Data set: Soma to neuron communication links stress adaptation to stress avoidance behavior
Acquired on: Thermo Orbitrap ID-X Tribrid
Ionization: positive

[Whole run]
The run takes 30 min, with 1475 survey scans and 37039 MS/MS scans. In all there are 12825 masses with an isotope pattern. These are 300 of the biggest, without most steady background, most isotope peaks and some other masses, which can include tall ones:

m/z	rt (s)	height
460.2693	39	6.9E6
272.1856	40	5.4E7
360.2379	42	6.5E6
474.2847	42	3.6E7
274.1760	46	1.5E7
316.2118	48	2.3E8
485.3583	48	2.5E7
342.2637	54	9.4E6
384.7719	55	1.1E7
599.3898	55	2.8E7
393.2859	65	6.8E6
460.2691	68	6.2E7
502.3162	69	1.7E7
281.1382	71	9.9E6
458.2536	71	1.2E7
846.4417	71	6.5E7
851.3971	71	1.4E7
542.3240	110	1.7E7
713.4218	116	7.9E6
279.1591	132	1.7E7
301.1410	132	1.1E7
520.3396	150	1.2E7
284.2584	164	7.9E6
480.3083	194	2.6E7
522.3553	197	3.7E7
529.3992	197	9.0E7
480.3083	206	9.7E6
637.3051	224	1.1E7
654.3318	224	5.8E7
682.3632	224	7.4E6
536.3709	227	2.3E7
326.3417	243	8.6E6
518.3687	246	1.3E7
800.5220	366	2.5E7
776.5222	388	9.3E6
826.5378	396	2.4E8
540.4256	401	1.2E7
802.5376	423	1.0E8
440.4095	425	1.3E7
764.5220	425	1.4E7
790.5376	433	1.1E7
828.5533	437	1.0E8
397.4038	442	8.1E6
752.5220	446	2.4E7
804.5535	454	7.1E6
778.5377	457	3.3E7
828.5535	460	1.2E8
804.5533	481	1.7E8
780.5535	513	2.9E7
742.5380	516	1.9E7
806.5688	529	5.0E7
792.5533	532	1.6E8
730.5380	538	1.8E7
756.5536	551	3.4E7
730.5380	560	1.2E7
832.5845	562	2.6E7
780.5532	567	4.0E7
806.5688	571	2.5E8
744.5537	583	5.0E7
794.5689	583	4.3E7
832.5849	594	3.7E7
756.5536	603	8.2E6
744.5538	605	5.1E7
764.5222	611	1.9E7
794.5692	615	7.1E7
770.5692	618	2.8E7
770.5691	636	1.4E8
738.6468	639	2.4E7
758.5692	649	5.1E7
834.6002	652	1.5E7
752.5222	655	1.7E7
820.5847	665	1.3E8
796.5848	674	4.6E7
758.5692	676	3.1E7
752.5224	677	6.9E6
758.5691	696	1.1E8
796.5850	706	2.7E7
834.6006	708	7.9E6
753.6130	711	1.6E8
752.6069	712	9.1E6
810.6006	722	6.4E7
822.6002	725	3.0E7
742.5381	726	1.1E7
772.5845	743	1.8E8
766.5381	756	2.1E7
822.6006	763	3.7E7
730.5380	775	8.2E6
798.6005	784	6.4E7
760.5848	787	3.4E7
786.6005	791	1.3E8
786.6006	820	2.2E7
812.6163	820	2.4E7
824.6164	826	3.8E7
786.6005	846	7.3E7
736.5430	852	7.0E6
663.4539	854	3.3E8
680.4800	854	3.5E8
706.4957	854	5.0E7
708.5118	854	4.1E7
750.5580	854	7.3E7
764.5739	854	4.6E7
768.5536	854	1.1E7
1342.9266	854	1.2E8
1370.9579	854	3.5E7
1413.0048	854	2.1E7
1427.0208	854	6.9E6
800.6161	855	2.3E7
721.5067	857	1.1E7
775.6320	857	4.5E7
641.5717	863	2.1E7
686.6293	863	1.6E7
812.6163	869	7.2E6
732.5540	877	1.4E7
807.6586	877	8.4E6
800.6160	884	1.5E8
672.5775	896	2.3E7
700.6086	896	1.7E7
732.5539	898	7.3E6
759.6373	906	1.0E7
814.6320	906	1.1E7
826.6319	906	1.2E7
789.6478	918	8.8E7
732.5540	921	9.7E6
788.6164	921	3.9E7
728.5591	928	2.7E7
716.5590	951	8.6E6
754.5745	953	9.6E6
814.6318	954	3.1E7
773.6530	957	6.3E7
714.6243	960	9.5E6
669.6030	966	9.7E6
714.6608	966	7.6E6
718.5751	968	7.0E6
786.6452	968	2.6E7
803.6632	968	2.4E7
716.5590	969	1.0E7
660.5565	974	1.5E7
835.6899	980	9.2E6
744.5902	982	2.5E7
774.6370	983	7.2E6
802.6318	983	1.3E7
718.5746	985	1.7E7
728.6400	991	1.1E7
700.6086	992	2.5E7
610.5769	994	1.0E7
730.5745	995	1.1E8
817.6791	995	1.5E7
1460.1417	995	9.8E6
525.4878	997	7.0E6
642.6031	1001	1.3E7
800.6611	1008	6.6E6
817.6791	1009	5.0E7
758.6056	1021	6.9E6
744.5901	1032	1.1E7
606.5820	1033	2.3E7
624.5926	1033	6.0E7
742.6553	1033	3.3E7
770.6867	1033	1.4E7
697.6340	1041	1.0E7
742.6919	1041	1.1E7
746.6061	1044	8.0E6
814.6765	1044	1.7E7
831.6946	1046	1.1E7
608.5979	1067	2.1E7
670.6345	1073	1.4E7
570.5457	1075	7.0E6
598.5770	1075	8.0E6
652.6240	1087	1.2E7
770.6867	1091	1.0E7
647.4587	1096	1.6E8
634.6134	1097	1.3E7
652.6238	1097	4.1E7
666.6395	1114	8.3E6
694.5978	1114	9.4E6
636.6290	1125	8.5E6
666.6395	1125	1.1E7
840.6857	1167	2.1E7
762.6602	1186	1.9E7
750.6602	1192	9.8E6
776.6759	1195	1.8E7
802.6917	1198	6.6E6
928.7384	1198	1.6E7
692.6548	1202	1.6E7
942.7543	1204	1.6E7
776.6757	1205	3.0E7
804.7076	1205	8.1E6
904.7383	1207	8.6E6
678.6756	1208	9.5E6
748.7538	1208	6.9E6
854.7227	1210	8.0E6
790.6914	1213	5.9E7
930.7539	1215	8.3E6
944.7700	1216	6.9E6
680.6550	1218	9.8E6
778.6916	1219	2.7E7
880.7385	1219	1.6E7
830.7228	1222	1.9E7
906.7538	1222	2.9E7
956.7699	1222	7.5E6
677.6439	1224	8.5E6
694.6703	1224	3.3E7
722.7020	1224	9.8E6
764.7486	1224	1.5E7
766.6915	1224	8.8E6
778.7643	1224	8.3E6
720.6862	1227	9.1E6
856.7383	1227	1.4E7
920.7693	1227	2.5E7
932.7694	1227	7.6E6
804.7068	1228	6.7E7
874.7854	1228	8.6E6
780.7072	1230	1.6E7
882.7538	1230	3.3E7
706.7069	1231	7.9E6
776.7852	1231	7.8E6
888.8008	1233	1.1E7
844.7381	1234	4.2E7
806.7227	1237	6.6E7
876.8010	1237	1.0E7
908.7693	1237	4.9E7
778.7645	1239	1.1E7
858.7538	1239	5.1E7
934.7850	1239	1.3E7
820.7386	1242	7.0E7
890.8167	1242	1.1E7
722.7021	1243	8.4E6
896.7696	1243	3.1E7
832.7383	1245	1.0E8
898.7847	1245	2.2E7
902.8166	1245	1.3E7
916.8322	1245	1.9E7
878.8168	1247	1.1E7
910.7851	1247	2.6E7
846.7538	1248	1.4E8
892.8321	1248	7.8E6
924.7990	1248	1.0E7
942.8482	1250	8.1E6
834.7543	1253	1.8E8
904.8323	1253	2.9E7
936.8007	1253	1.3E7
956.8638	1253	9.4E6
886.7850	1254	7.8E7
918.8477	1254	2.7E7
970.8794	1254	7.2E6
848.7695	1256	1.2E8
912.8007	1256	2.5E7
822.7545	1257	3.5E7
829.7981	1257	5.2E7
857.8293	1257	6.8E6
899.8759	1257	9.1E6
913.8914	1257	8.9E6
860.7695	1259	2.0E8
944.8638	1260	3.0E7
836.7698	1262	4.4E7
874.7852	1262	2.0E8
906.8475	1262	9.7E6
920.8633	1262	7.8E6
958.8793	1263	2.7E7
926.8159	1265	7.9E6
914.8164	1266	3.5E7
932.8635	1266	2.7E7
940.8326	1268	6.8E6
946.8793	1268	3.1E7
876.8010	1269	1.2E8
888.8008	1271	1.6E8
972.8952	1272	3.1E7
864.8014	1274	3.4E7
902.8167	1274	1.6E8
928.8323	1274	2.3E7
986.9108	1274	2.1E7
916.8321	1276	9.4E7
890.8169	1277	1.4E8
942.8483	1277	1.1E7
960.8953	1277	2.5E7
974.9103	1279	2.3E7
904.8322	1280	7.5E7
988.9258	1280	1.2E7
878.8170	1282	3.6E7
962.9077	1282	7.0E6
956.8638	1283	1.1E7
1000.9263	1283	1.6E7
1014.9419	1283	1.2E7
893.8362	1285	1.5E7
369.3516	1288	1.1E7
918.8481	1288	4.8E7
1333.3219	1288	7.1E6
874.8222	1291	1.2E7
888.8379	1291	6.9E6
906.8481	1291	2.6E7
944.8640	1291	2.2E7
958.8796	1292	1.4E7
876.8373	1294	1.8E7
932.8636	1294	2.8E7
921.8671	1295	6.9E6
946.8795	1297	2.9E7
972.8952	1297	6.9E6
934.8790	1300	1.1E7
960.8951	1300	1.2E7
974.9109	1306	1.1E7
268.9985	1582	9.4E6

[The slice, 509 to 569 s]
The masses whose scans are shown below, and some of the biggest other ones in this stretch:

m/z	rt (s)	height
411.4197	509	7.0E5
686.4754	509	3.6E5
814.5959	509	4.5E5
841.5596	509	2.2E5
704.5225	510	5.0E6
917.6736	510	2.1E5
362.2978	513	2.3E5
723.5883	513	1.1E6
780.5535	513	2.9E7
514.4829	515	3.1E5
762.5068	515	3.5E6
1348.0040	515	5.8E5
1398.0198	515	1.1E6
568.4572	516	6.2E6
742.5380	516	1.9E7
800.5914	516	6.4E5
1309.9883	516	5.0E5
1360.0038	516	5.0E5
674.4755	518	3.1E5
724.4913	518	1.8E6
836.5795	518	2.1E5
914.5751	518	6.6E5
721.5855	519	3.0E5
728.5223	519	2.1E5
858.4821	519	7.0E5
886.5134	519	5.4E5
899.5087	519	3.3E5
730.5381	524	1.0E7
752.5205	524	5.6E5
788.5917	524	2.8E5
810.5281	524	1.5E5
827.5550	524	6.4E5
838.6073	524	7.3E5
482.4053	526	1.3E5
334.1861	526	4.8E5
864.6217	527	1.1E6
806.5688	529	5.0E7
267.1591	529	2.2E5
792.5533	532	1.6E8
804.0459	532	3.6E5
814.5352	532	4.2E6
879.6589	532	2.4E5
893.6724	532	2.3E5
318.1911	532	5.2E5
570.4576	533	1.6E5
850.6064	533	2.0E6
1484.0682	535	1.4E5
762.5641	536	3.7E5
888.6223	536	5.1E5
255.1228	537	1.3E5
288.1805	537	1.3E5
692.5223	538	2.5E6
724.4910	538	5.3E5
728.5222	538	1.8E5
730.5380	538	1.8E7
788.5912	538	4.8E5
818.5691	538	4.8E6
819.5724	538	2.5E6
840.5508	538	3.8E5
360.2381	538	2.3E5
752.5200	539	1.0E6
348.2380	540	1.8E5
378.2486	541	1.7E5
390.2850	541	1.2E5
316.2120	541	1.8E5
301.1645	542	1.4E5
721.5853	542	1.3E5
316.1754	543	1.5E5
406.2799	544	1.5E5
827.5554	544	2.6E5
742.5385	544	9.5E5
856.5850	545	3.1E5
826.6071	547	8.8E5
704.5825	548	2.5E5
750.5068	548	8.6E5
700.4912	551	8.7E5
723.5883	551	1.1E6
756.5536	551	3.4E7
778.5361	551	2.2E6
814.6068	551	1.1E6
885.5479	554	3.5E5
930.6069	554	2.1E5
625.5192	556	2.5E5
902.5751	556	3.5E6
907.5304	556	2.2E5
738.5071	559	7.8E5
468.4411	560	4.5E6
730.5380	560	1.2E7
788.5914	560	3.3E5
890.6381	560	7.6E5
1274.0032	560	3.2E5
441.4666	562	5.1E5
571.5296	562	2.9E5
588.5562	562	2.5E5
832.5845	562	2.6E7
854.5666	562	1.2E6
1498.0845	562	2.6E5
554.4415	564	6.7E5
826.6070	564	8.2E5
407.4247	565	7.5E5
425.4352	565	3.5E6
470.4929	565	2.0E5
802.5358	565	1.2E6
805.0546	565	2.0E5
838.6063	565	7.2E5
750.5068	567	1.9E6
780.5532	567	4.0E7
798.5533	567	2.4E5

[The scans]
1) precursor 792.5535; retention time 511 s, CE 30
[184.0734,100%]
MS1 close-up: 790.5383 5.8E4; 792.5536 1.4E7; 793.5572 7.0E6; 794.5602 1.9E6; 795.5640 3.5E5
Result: Best ion formula, uncertain: C45H79NO8P+.
Annotated peaks:
- 184.0734 = C5H15NO4P+

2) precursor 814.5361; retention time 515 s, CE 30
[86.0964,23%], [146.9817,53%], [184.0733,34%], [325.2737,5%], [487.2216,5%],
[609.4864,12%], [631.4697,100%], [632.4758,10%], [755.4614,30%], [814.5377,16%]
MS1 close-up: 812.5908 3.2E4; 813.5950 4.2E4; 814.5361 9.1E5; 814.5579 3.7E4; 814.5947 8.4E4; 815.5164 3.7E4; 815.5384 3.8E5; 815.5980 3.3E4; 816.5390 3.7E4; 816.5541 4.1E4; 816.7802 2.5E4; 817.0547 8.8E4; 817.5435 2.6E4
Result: Ion C45H78NNaO8P+, likely [M+Na]+ of C45H78NO8P; structure open. Class: Glycerophospholipids.
Annotated peaks:
- 86.0964 = C5H12N+
- 146.9817 = C2H5NaO4P+
- 325.2737 = C20H37O3+
- 487.2216 = C25H37NaO6P+
- 609.4864 = C40H65O4+
- 755.4614 = C42H69NaO8P+ (loss of C3H9N)
- 814.5377 = precursor

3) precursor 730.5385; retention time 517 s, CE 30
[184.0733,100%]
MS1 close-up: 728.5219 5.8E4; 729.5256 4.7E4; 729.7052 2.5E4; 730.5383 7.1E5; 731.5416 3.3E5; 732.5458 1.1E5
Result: Composition C40H77NO8P+; not identified further. Class: Glycerophospholipids.
Annotated peaks:
- 184.0733 = C5H15NO4P+

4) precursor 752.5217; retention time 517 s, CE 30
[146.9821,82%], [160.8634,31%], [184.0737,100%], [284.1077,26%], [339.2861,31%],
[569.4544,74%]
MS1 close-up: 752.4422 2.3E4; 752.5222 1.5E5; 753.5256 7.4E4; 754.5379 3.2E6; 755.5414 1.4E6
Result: Composition C40H76NNaO8P+; not identified further. Class: Glycerophospholipids.
Annotated peaks:
- 146.9821 = C2H5NaO4P+
- 339.2861 = C19H40NaO3+

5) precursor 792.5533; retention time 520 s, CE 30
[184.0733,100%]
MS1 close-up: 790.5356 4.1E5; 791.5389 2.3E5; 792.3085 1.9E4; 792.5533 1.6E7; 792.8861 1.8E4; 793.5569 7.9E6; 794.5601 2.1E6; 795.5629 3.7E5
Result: Appears at about the same time as scan 2, and together they fit one molecule, C45H78NO8P, as [M+Na]+ there and [M+H]+ here. So this ion is probably C45H79NO8P+.
Annotated peaks:
- 184.0733 = C5H15NO4P+

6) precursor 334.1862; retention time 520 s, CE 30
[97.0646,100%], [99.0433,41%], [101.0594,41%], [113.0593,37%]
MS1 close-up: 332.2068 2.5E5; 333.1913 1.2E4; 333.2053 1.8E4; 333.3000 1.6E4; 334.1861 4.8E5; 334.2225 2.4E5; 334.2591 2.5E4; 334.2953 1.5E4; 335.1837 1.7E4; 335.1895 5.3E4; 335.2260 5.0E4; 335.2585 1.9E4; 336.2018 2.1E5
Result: Composition C15H28NO7+; not identified further.
Annotated peaks:
- 97.0646 = C6H9O+
- 99.0433 = C5H7O2+
- 101.0594 = C5H9O2+
- 113.0593 = C6H9O2+

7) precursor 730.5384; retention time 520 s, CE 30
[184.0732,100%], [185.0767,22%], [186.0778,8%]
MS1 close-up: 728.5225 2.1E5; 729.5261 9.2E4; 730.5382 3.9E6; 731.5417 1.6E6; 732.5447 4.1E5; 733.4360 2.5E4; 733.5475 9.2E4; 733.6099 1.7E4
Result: [M+H]+ of PC 32:2, C40H76NO8P (rule-based lipid annotation).
Annotated peaks:
- 184.0732 = C5H15NO4P+

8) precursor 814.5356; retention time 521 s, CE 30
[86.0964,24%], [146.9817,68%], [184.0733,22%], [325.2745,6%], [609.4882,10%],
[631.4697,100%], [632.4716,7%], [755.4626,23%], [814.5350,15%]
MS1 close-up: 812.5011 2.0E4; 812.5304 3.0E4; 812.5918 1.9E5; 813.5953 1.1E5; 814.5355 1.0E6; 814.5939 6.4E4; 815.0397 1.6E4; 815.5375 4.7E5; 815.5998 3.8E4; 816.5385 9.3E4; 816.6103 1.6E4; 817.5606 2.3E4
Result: Ion C45H78NNaO8P+, likely [M+Na]+ of C45H78NO8P; structure open. Class: Glycerophospholipids.
Annotated peaks:
- 86.0964 = C5H12N+
- 146.9817 = C2H5NaO4P+
- 609.4882 = C40H65O4+
- 755.4626 = C42H69NaO8P+ (loss of C3H9N)
- 814.5350 = precursor

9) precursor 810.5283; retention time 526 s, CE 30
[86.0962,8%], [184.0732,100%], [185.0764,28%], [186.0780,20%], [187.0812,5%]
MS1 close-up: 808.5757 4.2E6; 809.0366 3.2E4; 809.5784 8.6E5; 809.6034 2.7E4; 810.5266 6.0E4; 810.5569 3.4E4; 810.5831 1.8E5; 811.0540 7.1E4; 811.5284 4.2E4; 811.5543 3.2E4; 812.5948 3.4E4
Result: Composition C44H77NO10P+; not identified further. Class: Glycerophospholipids.
Ranked candidates:
- CCCCCCCCCCCCCCCC(=O)OCC(COP(=O)([O-])OCC[N+](C)(C)C)OC(=O)CCCC=CCC1C=CC(=O)C1=CC1OC1CCCCC as [M+H]+ 0.10
- CCCCCC(=O)C=CC=CCCCCCCCC(=O)OCC(COP(=O)(O)OCC[N+](C)(C)C)OC(=O)CCCCCCCCc1oc(CCC)c(C)c1C as [M+H]+ 0.09
- CCC=CCC(O)C=CC=CCCCCCCCC(=O)OC(COC(=O)CCCCCCCCc1oc(CCC)c(C)c1C)COP(=O)(O)OCC[N+](C)(C)C as [M+H]+ 0.07
- CCC=CCC=CC=CC(O)CCCCCCCC(=O)OC(COC(=O)CCCCCCCCc1oc(CCC)c(C)c1C)COP(=O)(O)OCC[N+](C)(C)C as [M+H]+ 0.07
- CCCCCC=CC=CC(=O)CCCCCCCC(=O)OCC(COP(=O)(O)OCC[N+](C)(C)C)OC(=O)CCCCCCCCc1oc(CCC)c(C)c1C as [M+H]+ 0.07
- not listed 0.60
Annotated peaks:
- 86.0962 = C5H12N+
- 184.0732 = C5H15NO4P+

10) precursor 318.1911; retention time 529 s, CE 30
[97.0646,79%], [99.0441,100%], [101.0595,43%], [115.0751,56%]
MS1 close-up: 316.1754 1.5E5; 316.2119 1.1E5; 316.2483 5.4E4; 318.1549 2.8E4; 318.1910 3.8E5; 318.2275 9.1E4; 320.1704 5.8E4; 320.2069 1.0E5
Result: Composition C15H28NO6+; not identified further.
Annotated peaks:
- 97.0646 = C6H9O+
- 99.0441 = C5H7O2+
- 101.0595 = C5H9O2+
- 115.0751 = C6H11O2+

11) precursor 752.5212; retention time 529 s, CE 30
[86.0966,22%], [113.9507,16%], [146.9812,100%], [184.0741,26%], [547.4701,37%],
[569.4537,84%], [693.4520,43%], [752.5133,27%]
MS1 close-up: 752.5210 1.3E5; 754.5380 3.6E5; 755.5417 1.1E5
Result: Ion C40H76NNaO8P+, likely [M+Na]+ of C40H76NO8P; structure open. Class: Glycerophospholipids.
Annotated peaks:
- 86.0966 = C5H12N+
- 146.9812 = C2H5NaO4P+
- 752.5133 = precursor

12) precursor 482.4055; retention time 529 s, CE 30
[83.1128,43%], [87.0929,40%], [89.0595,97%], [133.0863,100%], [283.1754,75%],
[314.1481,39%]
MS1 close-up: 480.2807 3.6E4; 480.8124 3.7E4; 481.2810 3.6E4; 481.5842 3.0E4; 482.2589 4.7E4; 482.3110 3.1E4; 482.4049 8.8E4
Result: Ion C25H56NO7+, likely [M+NH4]+ of C25H52O7; structure open. Class: Organooxygen compounds.
Annotated peaks:
- 283.1754 = C12H27O7+

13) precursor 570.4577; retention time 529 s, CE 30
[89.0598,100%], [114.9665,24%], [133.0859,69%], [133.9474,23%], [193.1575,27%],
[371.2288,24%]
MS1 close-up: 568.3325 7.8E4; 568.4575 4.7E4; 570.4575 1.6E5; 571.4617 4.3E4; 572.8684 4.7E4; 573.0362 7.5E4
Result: Ion C29H64NO9+, likely [M+NH4]+ of C29H60O9; structure open. Class: Organooxygen compounds.
Ranked candidates for C29H60O9 [M+NH4]+:
- CCCCCCCCCCCC(C)OCCOCCOCCOCCOCCOCCOCCOCCO 0.26
- CCCCCCCCCCCCCOCCOCCOCCOCCOCCOCCOCCOCCO 0.14
- CCCCCCCCCCC(CC)OCCOCCOCCOCCOCCOCCOCCOCCO (in silico) 0.04
- CCCCCCC(CCCCCC)OCCOCCOCCOCCOCCOCCOCCOCCO (in silico) 0.03
- not listed 0.53
Annotated peaks:
- 89.0598 = C4H9O2+
- 133.0859 = C6H13O3+
- 193.1575 = C13H21O+

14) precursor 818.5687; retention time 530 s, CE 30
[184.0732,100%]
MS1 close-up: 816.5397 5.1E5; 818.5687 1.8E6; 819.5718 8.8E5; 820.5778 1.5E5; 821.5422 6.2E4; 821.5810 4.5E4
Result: Ion C47H81NO8P+, likely [M+H]+ of C47H80NO8P; structure open. Class: Glycerophospholipids.
Annotated peaks:
- 184.0732 = C5H15NO4P+

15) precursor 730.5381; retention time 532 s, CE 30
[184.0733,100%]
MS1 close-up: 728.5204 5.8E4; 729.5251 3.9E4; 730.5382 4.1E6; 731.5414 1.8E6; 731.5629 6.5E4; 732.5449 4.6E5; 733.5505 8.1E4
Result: Composition C40H77NO8P+; not identified further.
Annotated peaks:
- 184.0733 = C5H15NO4P+

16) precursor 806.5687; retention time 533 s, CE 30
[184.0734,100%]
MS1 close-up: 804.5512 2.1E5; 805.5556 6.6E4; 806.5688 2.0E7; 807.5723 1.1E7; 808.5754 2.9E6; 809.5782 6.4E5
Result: Lipid PC 38:6 (C46H80NO8P, [M+H]+); chains and positions are not fixed.
Annotated peaks:
- 184.0734 = C5H15NO4P+

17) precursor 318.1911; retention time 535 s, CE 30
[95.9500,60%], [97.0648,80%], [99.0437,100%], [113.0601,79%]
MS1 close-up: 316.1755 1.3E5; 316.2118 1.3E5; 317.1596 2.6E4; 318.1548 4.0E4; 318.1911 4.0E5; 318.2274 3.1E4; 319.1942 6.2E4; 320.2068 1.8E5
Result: Composition C15H28NO6+; not identified further.
Annotated peaks:
- 97.0648 = C6H9O+
- 99.0437 = C5H7O2+
- 113.0601 = C6H9O2+

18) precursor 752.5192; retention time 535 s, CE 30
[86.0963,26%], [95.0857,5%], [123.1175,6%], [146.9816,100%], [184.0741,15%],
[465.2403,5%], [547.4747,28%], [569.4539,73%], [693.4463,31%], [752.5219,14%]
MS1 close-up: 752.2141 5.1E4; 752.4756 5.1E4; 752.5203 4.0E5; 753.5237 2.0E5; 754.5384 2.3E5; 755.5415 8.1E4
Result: Ion C40H76NNaO8P+, likely [M+Na]+ of C40H76NO8P; structure open.
Annotated peaks:
- 86.0963 = C5H12N+
- 95.0857 = C7H11+
- 123.1175 = C9H15+
- 146.9816 = C2H5NaO4P+
- 547.4747 = C38H61NO+•
- 693.4463 = C37H67NaO8P+ (loss of C3H9N)
- 752.5219 = precursor

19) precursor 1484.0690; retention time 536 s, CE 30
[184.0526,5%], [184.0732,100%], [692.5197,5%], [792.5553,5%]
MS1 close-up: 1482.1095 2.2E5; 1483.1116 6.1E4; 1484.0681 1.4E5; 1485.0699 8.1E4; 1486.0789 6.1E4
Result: Best ion formula, uncertain: C82H153N2O16P2+.
Annotated peaks:
- 184.0732 = C5H15NO4P+

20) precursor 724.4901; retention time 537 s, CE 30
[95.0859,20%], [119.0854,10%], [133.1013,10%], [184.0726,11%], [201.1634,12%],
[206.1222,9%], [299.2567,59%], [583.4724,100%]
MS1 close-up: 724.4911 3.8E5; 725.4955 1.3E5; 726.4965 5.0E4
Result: Composition C40H71NO8P+; not identified further. Class: Glycerophospholipids.
Annotated peaks:
- 95.0859 = C7H11+
- 119.0854 = C9H11+
- 133.1013 = C10H13+
- 184.0726 = C5H15NO4P+
- 201.1634 = C15H21+
- 299.2567 = C18H35O3+
- 583.4724 = C38H63O4+

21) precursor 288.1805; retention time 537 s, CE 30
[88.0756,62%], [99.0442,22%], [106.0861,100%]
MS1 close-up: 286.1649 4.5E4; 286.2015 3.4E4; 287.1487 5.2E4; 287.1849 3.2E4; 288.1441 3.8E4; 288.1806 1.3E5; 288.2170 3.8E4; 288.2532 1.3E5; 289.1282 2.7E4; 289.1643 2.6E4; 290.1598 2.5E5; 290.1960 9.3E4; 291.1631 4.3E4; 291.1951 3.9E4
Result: Composition C14H26NO5+; not identified further.
Annotated peaks:
- 88.0756 = C4H10NO+
- 99.0442 = C5H7O2+
- 106.0861 = C4H12NO2+

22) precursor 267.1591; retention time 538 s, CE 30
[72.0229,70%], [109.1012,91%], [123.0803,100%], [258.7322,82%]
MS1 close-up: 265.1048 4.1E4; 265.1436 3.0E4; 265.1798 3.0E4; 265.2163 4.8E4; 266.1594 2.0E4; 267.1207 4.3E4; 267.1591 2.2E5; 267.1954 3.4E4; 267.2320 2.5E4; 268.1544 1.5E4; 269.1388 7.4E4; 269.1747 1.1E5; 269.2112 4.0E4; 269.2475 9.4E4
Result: Composition C15H23O4+; not identified further.
Annotated peaks:
- 109.1012 = C8H13+
- 123.0803 = C8H11O+

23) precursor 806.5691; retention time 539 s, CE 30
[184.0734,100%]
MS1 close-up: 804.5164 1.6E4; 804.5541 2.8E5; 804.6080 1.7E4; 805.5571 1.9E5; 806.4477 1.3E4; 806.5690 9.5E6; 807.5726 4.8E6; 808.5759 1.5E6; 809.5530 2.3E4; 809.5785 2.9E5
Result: Lipid PC 38:6 (C46H80NO8P, [M+H]+); chains and positions are not fixed.
Annotated peaks:
- 184.0734 = C5H15NO4P+

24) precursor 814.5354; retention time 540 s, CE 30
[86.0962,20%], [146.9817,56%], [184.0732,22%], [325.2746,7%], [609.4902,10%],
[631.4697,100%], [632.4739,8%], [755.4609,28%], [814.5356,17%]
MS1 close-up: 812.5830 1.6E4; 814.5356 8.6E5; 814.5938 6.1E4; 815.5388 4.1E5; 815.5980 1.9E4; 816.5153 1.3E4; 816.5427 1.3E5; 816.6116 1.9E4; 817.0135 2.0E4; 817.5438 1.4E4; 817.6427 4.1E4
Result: Ion C45H78NNaO8P+, likely [M+Na]+ of C45H78NO8P; structure open. Class: Glycerophospholipids.
Annotated peaks:
- 86.0962 = C5H12N+
- 146.9817 = C2H5NaO4P+
- 755.4609 = C42H69NaO8P+ (loss of C3H9N)
- 814.5356 = precursor

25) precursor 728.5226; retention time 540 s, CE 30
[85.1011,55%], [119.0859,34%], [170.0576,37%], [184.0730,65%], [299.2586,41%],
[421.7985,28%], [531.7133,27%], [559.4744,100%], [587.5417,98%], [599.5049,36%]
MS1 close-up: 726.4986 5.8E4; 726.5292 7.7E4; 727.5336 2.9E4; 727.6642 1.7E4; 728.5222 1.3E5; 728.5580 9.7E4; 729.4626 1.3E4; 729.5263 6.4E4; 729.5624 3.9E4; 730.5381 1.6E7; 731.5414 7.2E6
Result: PC 32:3, C40H74NO8P, [M+H]+; phosphatidylcholine by its class-specific fragments.
Annotated peaks:
- 85.1011 = C6H13+
- 119.0859 = C9H11+
- 170.0576 = C4H13NO4P+
- 184.0730 = C5H15NO4P+
- 559.4744 = C39H61NO+•

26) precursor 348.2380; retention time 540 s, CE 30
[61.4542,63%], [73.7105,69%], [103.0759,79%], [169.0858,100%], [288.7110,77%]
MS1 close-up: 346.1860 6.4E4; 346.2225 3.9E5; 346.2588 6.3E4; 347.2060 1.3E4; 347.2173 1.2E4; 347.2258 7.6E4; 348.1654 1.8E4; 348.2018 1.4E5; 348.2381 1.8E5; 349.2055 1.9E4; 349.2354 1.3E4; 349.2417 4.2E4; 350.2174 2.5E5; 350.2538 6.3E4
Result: Best ion formula, uncertain: C17H34NO6+. Some main peaks are unassigned, so the spectrum may be mixed.

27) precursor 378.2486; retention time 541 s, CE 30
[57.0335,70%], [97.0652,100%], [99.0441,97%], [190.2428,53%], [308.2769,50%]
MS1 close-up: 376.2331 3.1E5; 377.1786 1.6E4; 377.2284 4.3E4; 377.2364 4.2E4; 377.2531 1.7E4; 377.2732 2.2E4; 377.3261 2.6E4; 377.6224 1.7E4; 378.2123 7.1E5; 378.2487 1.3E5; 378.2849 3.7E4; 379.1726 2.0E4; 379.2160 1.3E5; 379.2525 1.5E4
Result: Composition C18H36NO7+; not identified further.
Annotated peaks:
- 57.0335 = C3H5O+
- 97.0652 = C6H9O+
- 99.0441 = C5H7O2+

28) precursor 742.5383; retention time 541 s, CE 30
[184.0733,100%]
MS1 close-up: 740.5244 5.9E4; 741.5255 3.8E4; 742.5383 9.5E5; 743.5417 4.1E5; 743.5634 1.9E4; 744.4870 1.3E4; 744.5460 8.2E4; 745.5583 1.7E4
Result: Ion C41H77NO8P+, likely [M+H]+ of C41H76NO8P; structure open. Class: Glycerophospholipids.
Annotated peaks:
- 184.0733 = C5H15NO4P+

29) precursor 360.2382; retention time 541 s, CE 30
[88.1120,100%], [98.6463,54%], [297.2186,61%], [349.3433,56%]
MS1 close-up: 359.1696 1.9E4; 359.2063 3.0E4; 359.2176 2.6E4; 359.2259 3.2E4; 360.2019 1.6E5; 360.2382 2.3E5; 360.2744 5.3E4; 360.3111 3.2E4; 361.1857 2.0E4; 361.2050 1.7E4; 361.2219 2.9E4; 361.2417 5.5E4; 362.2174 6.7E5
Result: Best ion formula, uncertain: C18H34NO6+. This scan alone may not settle the call. Some main peaks are unassigned, so the spectrum may be mixed. The spectrum may be mixed.

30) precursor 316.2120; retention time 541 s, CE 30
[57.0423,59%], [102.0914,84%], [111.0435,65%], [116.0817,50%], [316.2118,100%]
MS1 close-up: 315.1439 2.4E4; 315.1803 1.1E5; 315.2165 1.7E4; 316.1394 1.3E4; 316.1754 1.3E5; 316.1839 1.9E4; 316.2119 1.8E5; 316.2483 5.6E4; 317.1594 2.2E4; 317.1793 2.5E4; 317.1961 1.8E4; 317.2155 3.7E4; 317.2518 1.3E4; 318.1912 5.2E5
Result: Best ion formula, uncertain: C16H30NO5+. This scan alone may not settle the call. The spectrum may be mixed.
Annotated peaks:
- 102.0914 = C5H12NO+
- 111.0435 = C6H7O2+
- 316.2118 = precursor

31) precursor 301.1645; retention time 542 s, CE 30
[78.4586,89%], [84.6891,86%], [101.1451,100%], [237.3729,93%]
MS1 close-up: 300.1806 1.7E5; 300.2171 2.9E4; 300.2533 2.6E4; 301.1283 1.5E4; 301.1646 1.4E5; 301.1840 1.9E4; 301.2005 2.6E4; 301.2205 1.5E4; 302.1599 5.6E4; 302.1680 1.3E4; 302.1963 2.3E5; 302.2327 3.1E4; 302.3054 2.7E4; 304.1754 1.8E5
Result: Best ion formula, uncertain: C15H25O6+. This ion alone may not settle the call. Some main peaks are unassigned, so the spectrum may be mixed.

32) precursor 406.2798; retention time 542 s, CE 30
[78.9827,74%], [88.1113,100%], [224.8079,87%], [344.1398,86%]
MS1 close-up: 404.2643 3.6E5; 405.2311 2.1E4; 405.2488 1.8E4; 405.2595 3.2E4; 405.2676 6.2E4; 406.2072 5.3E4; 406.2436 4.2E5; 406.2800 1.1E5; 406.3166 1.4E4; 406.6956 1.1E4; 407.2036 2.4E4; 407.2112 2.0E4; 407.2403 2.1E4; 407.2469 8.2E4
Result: Best ion formula, uncertain: C20H40NO7+. This ion alone may not settle the call. Some main peaks are unassigned, so the spectrum may be mixed. The spectrum may be mixed.

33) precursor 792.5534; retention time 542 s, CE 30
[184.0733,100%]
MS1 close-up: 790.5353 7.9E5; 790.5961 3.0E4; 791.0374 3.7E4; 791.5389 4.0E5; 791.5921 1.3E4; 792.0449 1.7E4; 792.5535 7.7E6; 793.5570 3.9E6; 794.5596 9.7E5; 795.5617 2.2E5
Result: This mass peaks at the same time as that of scan 2, and the two masses fit one molecule, C45H78NO8P, as [M+Na]+ there and [M+H]+ here. So this ion is probably C45H79NO8P+.
Annotated peaks:
- 184.0733 = C5H15NO4P+

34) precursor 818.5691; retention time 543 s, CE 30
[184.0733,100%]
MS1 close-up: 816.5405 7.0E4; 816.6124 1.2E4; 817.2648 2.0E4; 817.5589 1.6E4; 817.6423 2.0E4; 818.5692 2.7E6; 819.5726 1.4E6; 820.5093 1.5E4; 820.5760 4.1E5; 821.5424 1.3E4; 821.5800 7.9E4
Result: Ion C47H81NO8P+, likely [M+H]+ of C47H80NO8P; structure open.
Annotated peaks:
- 184.0733 = C5H15NO4P+

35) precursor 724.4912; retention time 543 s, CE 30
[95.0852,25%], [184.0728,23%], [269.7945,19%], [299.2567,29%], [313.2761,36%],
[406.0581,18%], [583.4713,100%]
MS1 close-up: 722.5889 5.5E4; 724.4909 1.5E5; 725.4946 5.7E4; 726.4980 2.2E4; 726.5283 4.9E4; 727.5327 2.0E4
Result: Composition C40H71NO8P+; not identified further. Class: Glycerophospholipids.
Annotated peaks:
- 95.0852 = C7H11+
- 184.0728 = C5H15NO4P+
- 299.2567 = C18H35O3+
- 313.2761 = C22H35N+•
- 583.4713 = C38H63O4+

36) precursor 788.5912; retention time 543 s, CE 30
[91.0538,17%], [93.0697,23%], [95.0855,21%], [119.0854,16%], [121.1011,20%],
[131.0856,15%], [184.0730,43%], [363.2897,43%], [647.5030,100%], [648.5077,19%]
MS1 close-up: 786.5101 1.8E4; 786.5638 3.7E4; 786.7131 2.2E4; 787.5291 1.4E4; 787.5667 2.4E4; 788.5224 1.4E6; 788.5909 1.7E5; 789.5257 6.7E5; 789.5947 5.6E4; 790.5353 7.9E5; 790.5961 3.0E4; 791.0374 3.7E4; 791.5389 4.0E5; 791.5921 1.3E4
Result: Best ion formula, uncertain: C42H83N3O8P+. This ion alone may not settle the call. The spectrum may be mixed.
Annotated peaks:
- 91.0538 = C7H7+
- 93.0697 = C7H9+
- 95.0855 = C7H11+
- 119.0854 = C9H11+
- 121.1011 = C9H13+
- 131.0856 = C10H11+
- 184.0730 = C5H15NO4P+
- 363.2897 = C23H39O3+
- 647.5030 = C39H70NO4P+•

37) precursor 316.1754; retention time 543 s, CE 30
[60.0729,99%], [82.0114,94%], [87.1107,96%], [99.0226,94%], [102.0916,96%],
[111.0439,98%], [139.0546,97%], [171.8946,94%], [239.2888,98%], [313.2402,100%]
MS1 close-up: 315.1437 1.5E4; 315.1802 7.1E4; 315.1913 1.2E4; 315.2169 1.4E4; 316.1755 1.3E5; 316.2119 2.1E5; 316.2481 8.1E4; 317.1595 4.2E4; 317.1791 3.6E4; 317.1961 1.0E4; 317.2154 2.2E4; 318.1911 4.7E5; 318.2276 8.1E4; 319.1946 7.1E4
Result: Best ion formula, uncertain: C15H26NO6+. This scan alone may not settle the call. Some main peaks are unassigned, so the spectrum may be mixed. The spectrum may be mixed.

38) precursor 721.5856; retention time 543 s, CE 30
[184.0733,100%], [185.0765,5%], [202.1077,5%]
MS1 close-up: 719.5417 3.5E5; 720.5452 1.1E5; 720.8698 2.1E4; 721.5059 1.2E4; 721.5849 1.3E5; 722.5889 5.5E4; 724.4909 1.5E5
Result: Likely the lipid SM 34:0;O3 (C39H81N2O7P, [M+H]+).
Annotated peaks:
- 184.0733 = C5H15NO4P+
- 202.1077 = C9H16NO4+

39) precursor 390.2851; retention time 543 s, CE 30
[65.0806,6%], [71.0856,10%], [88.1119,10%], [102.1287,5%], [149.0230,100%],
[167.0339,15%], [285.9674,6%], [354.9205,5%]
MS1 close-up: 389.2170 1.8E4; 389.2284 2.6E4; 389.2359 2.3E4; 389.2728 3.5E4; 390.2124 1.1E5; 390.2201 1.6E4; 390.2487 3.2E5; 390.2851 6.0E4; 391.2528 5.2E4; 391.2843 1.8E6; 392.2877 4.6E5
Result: Best ion formula, uncertain: C20H40NO6+. This ion alone may not settle the call. The spectrum may be mixed.
Annotated peaks:
- 71.0856 = C5H11+
- 88.1119 = C5H14N+
- 149.0230 = C8H5O3+
- 167.0339 = C8H7O4+

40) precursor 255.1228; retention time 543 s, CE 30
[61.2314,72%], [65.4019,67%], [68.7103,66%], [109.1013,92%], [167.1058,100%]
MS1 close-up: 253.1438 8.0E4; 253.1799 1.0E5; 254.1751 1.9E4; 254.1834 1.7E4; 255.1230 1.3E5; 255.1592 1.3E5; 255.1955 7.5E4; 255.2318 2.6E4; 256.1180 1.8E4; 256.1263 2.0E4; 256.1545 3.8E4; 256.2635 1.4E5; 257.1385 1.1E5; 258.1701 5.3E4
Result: Best ion formula, uncertain: C13H19O5+. Some main peaks are unassigned, so the spectrum may be mixed. The spectrum may be mixed.

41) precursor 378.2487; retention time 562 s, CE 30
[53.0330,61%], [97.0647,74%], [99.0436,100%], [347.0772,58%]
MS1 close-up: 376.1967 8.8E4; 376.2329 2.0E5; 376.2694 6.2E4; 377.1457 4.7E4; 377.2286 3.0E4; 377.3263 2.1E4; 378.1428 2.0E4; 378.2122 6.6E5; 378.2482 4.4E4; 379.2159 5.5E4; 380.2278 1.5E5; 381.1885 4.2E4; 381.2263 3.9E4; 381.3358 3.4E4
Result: Best ion formula, uncertain: C18H36NO7+. The spectrum may be mixed.
Annotated peaks:
- 97.0647 = C6H9O+
- 99.0436 = C5H7O2+

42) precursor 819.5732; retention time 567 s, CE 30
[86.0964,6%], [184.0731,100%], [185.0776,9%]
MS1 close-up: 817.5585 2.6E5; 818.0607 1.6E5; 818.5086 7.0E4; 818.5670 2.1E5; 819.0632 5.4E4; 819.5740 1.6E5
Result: Best ion formula, uncertain: C47H81NO8P+. What was isolated is the M+1 isotope of that ion.

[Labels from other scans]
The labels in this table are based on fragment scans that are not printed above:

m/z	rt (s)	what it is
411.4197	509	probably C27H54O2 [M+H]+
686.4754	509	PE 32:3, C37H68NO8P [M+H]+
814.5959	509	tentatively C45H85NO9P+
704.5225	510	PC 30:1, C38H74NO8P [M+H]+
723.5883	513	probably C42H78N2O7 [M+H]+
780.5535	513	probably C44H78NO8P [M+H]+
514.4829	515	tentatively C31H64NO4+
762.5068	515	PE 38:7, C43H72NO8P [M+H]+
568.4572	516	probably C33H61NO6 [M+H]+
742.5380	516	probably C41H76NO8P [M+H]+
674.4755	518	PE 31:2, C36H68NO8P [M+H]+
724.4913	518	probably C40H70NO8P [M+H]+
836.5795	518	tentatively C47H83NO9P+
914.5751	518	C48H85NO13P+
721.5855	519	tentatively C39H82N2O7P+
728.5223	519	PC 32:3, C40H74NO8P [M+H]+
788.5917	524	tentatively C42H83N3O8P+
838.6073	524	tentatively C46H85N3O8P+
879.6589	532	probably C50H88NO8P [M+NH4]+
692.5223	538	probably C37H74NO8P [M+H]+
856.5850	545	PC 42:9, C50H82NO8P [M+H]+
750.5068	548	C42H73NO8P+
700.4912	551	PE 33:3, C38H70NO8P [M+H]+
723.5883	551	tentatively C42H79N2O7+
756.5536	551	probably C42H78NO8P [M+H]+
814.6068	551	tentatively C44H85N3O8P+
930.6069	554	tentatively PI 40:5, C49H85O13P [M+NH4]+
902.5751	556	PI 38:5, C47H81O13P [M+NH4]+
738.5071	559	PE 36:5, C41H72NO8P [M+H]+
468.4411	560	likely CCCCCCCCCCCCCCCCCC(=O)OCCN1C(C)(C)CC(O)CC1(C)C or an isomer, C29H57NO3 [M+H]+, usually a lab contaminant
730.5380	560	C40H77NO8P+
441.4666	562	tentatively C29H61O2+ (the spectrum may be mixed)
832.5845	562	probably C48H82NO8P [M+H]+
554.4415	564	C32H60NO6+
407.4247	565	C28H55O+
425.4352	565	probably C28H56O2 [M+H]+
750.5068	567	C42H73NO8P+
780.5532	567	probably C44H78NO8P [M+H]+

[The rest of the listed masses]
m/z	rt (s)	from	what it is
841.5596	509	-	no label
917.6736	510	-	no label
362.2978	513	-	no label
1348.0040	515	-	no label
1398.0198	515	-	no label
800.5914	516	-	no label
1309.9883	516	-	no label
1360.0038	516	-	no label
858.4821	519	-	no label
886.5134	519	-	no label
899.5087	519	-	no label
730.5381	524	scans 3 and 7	PC 32:2, C40H76NO8P [M+H]+
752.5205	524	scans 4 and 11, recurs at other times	probably C40H76NO8P [M+Na]+ (perhaps background, or a peak's tail)
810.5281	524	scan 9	C44H77NO10P+
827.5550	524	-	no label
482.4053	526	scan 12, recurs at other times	probably C25H52O7 [M+NH4]+ (perhaps background, or a peak's tail)
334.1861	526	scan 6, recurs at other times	C15H28NO7+ (perhaps background, or a peak's tail)
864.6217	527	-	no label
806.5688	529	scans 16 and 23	PC 38:6, C46H80NO8P [M+H]+
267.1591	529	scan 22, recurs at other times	C15H23O4+ (perhaps background, or a peak's tail)
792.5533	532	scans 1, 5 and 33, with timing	probably [M+H]+ of the molecule that gives 814.5352 (C45H78NO8P)
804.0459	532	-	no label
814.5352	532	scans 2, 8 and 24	probably C45H78NO8P [M+Na]+
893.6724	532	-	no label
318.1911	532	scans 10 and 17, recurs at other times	C15H28NO6+ (perhaps background, or a peak's tail)
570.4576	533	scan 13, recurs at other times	probably C29H60O9 [M+NH4]+ (perhaps background, or a peak's tail)
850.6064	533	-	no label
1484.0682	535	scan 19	tentatively C82H153N2O16P2+
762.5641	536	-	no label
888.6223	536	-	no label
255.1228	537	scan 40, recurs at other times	tentatively C13H19O5+ (the spectrum may be mixed) (perhaps background, or a peak's tail)
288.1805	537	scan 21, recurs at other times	C14H26NO5+ (perhaps background, or a peak's tail)
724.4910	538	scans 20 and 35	C40H71NO8P+
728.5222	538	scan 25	PC 32:3, C40H74NO8P [M+H]+
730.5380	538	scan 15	C40H77NO8P+
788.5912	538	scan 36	tentatively C42H83N3O8P+ (the spectrum may be mixed)
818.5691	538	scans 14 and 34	probably C47H80NO8P [M+H]+
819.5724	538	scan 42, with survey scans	probably an isotope peak of 818.5691
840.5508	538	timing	probably [M+Na]+ of the molecule that gives 818.5691 (C47H80NO8P)
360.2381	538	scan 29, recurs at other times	tentatively C18H34NO6+ (the spectrum may be mixed) (perhaps background, or a peak's tail)
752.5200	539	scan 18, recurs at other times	probably C40H76NO8P [M+Na]+ (perhaps background, or a peak's tail)
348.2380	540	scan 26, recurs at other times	tentatively C17H34NO6+ (the spectrum may be mixed) (perhaps background, or a peak's tail)
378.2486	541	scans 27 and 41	C18H36NO7+
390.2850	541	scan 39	tentatively C20H40NO6+ (the spectrum may be mixed)
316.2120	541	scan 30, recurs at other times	tentatively C16H30NO5+ (the spectrum may be mixed) (perhaps background, or a peak's tail)
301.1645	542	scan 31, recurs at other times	tentatively C15H25O6+ (the spectrum may be mixed) (perhaps background, or a peak's tail)
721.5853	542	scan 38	likely SM 34:0;O3, C39H81N2O7P [M+H]+
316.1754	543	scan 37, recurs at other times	tentatively C15H26NO6+ (the spectrum may be mixed) (perhaps background, or a peak's tail)
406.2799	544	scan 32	tentatively C20H40NO7+ (the spectrum may be mixed)
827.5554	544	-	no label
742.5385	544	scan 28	probably C41H76NO8P [M+H]+
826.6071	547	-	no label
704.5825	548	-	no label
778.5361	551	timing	probably [M+Na]+ of the molecule that gives 756.5536 (C42H78NO8P)
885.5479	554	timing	probably [M+H]+ of the molecule that gives 902.5751 (PI 38:5)
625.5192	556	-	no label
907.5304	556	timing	probably [M+Na]+ of the molecule that gives 902.5751 (PI 38:5)
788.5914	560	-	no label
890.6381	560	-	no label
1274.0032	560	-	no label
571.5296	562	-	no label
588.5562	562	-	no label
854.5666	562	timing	probably [M+Na]+ of the molecule that gives 832.5845 (C48H82NO8P)
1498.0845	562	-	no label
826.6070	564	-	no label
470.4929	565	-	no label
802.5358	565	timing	probably [M+Na]+ of the molecule that gives 780.5532 (C44H78NO8P)
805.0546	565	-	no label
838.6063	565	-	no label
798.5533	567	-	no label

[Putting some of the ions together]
- At 532 s, 2 masses probably come from one molecule, C45H78NO8P: 814.5352 [M+Na]+ and 792.5533 [M+H]+.
- At 538 s, 2 masses probably come from one molecule, C47H80NO8P: 818.5691 [M+H]+ and 840.5508 [M+Na]+.
- At 551 s, 2 masses probably come from one molecule, C42H78NO8P: 756.5536 [M+H]+ and 778.5361 [M+Na]+.
- At 556 s, 3 masses probably come from one molecule, PI 38:5 (C47H81O13P): 902.5751 [M+NH4]+, 885.5479 [M+H]+ and 907.5304 [M+Na]+.
- At 562 s, 2 masses probably come from one molecule, C48H82NO8P: 832.5845 [M+H]+ and 854.5666 [M+Na]+.
- At 567 s, 2 masses probably come from one molecule, C44H78NO8P: 780.5532 [M+H]+ and 802.5358 [M+Na]+.